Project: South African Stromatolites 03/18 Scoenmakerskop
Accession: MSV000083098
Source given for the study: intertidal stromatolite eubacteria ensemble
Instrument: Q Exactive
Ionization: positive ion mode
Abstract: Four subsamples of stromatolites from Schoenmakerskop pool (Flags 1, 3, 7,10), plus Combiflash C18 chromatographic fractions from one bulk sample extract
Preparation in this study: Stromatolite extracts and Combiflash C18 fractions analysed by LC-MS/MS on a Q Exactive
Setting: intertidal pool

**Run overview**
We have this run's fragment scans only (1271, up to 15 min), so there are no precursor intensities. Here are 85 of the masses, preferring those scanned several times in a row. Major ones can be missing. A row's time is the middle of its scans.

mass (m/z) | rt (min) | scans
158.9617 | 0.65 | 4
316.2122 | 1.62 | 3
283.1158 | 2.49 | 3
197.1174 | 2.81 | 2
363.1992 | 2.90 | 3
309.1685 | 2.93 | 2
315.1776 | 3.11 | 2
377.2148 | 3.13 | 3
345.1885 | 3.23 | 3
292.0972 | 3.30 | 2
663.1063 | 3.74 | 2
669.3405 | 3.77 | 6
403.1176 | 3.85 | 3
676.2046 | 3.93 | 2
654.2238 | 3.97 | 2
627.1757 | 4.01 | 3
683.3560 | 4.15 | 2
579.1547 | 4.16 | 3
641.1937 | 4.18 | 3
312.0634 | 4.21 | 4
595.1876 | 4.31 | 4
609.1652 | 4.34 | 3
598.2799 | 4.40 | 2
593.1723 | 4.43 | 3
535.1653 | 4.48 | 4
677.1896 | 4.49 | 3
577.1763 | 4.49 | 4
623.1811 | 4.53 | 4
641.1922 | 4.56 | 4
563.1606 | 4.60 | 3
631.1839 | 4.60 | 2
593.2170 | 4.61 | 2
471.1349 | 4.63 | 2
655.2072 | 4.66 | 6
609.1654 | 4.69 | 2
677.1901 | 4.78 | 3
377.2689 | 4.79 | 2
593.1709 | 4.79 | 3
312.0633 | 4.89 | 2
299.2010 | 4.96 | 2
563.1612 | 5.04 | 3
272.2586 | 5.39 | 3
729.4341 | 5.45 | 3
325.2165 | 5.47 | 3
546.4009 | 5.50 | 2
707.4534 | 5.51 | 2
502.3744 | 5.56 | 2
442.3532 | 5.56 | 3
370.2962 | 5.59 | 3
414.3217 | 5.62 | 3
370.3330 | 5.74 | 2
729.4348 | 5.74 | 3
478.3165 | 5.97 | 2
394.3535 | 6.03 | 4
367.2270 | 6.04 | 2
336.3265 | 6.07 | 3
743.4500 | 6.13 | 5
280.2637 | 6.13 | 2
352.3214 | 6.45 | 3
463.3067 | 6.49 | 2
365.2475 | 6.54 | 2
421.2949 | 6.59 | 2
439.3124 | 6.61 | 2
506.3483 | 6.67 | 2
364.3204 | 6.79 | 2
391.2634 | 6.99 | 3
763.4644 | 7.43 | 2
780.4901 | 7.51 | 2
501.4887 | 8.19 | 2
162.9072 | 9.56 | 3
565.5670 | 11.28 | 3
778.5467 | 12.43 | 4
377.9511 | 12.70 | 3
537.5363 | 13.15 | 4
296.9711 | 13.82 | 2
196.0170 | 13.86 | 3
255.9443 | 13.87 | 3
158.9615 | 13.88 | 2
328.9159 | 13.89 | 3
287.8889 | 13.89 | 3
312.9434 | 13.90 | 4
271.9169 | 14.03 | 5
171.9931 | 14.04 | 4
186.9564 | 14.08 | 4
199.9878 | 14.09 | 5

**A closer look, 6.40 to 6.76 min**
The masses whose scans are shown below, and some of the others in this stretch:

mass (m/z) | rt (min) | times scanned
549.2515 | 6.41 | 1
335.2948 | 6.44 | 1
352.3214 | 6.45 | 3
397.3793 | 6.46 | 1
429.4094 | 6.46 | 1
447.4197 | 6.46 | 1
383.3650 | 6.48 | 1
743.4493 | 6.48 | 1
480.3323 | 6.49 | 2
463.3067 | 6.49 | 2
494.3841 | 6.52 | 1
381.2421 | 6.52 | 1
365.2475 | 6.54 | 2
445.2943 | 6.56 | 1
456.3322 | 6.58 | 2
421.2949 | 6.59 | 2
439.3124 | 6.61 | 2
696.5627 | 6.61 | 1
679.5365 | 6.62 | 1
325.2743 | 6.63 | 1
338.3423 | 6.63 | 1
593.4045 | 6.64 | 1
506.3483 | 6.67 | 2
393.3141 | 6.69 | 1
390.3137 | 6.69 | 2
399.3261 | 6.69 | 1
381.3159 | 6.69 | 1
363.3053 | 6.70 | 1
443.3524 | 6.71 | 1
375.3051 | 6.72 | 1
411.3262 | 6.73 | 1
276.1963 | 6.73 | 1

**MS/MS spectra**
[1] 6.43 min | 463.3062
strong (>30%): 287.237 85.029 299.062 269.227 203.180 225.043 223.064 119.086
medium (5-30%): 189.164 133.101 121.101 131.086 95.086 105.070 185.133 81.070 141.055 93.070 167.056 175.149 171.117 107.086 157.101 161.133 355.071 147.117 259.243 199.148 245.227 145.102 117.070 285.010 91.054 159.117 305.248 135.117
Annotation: Assigned ions: 287.237 C20H31O+, 269.227 C20H29+, 203.180 C15H23+, 85.029 C4H5O2+. Ion C27H43O6+, likely [M+H]+ of C27H42O6; structure open. (p = 0.92). Likely class: Glycerolipids.
Structure candidates for C27H42O6 [M+H]+, most likely first: C=C(COCC(O)COC(=O)CCCC=CCC=CCC=CCC=CCCCCC)C(=O)O, p=31%; other, p=69%

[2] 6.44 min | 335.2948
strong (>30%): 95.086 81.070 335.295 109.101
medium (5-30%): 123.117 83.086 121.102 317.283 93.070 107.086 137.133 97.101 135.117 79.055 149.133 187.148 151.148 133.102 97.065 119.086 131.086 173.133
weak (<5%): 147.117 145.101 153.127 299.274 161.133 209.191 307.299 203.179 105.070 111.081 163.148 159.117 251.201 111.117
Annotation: Peaks explained: 109.101 C8H13+, 95.086 C7H11+, 81.070 C6H9+. Composition C22H39O2+; not identified further. (p = 1.00)

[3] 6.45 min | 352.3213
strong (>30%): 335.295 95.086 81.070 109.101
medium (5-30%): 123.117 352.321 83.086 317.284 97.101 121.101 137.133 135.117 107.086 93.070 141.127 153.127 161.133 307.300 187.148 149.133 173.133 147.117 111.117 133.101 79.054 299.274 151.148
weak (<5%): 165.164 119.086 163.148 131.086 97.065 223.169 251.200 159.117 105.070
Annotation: Composition C22H42NO2+; not identified further. (p = 1.00)

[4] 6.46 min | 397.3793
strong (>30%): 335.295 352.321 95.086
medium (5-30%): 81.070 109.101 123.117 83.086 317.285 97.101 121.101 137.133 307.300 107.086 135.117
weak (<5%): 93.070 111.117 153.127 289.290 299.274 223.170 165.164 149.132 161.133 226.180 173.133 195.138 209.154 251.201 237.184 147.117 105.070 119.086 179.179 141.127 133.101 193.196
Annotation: Mass differences fit C2H7N to 352.321. By mass alone: 123.117 C9H15+, 109.101 C8H13+, 95.086 C7H11+, 83.086 C6H11+, 81.070 C6H9+. Formula candidates: C24H49N2O2+ 0.09.

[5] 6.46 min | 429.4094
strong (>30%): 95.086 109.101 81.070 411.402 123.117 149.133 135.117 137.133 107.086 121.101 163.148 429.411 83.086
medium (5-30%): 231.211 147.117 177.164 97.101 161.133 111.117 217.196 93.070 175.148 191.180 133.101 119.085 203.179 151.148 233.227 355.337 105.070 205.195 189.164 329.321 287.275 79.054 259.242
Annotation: Ion C30H53O+, likely [M+H]+ of C30H52O; structure open. (p = 0.79).
Structure candidates for C30H52O [M+H]+, most likely first: Diplopterol, CC(C)(O)C1CCC2(C)C1CCC1(C)C2CCC2C3(C)CCCC(C)(C)C3CCC21C, p=11%; Ambrein, C=C1CCCC(C)(C)C1CCC(C)=CCCC1C(C)(O)CCC2C(C)(C)CCCC21C, p=5%; moretan-29-ol, CC(CO)C1CCC2(C)C1CCC1(C)C2CCC2C3(C)CCCC(C)(C)C3CCC21C, p=5%; other, p=79%

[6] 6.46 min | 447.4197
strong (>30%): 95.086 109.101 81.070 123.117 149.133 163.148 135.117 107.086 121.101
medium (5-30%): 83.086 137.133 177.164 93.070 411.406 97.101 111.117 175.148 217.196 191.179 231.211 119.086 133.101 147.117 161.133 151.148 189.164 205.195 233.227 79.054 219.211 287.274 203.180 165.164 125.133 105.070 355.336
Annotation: Assigned product ions: 109.101 C8H13+, 95.086 C7H11+, 81.070 C6H9+. Ion C30H55O2+, likely [M+H]+ of C30H54O2; structure open. (p = 0.80). Likely class: Prenol lipids.
Structure candidates for C30H54O2 [M+H]+, most likely first: CC(=CCCC1C(C)(O)CCC2C(C)(C)CCCC21C)CCC1C(C)(C)CCCC1(C)O, p=11%; CC1(C)CCCC2(C)C1CCC(C)(O)C2CCC1C(C)(O)CCC2C(C)(C)CCCC21C, p=5%; other, p=84%

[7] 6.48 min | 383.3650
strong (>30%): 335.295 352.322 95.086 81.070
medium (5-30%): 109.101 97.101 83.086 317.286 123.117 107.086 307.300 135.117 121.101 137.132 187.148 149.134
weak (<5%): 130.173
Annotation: Mass differences fit CH5N to 352.322. By mass alone: 109.101 C8H13+, 97.101 C7H13+, 95.086 C7H11+, 83.086 C6H11+, 81.070 C6H9+. Formula candidates: C23H47N2O2+ 0.17.

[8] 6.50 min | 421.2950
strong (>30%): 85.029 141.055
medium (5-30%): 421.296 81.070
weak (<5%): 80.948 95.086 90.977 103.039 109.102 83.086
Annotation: By mass alone: 141.055 C7H9O3+, 85.029 C4H5O2+, 81.070 C6H9+. Formula candidates: C25H41O5+ 0.78. The first would be C25H40O5 as [M+H]+.

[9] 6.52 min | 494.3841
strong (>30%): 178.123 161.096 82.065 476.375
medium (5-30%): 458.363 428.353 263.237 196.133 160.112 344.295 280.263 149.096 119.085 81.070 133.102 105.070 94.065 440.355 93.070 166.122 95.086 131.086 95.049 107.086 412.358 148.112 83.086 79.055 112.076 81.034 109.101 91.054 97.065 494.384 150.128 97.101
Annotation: Fragments: 476.375 C29H50NO4+, 458.363 C29H48NO3+, 428.353 C28H46NO2+, 178.123 C11H16NO+, 161.096 C11H13O+, 82.065 C5H8N+. Ion C29H52NO5+, likely [M+H]+ of C29H51NO5; structure open. (p = 0.82)

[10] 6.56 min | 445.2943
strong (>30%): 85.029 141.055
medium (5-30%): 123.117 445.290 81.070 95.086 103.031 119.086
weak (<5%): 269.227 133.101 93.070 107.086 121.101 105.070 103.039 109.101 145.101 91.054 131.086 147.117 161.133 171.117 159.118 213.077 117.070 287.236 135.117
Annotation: Composition C27H41O5+; not identified further. (p = 0.98)

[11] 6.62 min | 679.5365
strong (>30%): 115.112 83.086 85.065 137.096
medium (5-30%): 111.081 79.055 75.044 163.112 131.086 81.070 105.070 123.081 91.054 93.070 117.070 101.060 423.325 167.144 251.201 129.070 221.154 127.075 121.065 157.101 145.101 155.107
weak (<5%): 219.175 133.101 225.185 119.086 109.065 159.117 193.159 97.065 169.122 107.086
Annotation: Fragments: 115.112 C7H15O+, 85.065 C5H9O+, 83.086 C6H11+. Ion C37H75O10+, likely [M+H]+ of C37H74O10; structure open. (p = 0.76).
Structure candidates for C37H74O10 [M+H]+, most likely first: 4,6,8,10,12,14,16,18,20,22-decamethoxyheptacos-1-ene, C=CCC(CC(CC(CC(CC(CC(CC(CC(CC(CC(CCCCC)OC)OC)OC)OC)OC)OC)OC)OC)OC)OC, p=44%; other, p=56%

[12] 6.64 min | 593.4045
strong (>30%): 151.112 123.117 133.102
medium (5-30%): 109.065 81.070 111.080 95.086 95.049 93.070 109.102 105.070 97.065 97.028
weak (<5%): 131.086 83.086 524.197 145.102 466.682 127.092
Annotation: Ion formula probably C34H57O8+. (p = 0.61)

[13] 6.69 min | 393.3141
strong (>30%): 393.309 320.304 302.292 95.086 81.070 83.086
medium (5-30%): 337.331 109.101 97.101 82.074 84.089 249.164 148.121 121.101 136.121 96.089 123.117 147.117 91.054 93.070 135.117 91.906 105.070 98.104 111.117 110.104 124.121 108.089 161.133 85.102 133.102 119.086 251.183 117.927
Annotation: By mass alone: 109.101 C8H13+, 97.101 C7H13+, 95.086 C7H11+, 83.086 C6H11+, 81.070 C6H9+.

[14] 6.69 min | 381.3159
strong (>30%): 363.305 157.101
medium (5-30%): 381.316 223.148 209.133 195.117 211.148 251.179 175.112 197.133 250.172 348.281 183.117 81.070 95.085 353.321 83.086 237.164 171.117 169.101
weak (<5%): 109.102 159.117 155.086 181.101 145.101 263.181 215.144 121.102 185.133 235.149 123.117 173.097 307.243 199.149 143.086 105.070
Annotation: Composition C27H41O+; not identified further. (p = 0.99)

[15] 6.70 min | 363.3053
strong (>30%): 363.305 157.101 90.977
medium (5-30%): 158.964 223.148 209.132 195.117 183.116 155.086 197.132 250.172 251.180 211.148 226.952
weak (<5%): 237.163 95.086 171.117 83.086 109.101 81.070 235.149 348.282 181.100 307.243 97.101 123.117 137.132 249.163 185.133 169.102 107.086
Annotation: Ion formula probably C27H39+. (p = 0.74)

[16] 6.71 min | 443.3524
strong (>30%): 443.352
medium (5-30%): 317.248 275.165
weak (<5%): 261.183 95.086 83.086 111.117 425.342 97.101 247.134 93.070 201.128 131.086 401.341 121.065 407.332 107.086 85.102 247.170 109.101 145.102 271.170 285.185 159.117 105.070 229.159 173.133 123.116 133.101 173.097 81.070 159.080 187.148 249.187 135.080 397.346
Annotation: Composition C29H47O3+; not identified further. (p = 1.00)

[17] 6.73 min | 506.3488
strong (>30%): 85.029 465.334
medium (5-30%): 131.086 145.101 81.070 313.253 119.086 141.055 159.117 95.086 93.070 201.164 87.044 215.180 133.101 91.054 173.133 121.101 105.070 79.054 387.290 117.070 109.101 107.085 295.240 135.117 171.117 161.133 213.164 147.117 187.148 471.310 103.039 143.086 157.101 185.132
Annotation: Composition C29H48NO6+; not identified further. (p = 0.99)

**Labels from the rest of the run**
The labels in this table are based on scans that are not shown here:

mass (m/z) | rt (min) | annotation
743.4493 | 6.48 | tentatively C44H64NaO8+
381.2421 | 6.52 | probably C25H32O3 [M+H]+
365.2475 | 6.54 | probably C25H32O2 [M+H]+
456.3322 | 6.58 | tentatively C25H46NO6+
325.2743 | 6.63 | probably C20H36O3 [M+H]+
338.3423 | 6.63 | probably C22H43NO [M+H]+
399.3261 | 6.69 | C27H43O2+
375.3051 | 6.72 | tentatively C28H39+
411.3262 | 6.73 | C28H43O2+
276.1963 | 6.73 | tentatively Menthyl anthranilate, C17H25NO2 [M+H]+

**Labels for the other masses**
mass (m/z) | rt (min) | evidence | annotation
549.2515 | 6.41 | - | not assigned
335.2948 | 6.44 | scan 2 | C22H39O2+
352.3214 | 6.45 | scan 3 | C22H42NO2+
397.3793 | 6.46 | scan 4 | not assigned
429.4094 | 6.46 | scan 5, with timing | probably [M+H-H2O]+ of the molecule that gives 447.4197 (C30H54O2)
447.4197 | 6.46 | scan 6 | probably C30H54O2 [M+H]+
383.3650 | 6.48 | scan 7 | not assigned
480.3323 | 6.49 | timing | probably [M+NH4]+ of the molecule that gives 463.3067 (C27H42O6)
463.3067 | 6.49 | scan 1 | probably C27H42O6 [M+H]+
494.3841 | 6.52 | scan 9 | probably C29H51NO5 [M+H]+
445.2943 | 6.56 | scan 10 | C27H41O5+
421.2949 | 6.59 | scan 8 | not assigned
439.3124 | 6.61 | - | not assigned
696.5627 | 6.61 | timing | probably [M+NH4]+ of the molecule that gives 679.5365 (C37H74O10)
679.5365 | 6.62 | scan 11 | probably C37H74O10 [M+H]+
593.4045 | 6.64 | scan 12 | tentatively C34H57O8+
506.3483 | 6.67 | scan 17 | C29H48NO6+
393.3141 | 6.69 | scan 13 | not assigned
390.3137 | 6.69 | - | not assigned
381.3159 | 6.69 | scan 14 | C27H41O+
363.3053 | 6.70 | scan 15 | tentatively C27H39+
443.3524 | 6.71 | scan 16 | C29H47O3+

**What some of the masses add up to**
- At 6.46 min, 2 masses probably come from one molecule, C30H54O2: 447.4197 [M+H]+ and 429.4094 [M+H-H2O]+.
- At 6.49 min, 2 masses probably come from one molecule, C27H42O6: 463.3067 [M+H]+ and 480.3323 [M+NH4]+.
- At 6.62 min, 2 masses probably come from one molecule, C37H74O10: 679.5365 [M+H]+ and 696.5627 [M+NH4]+.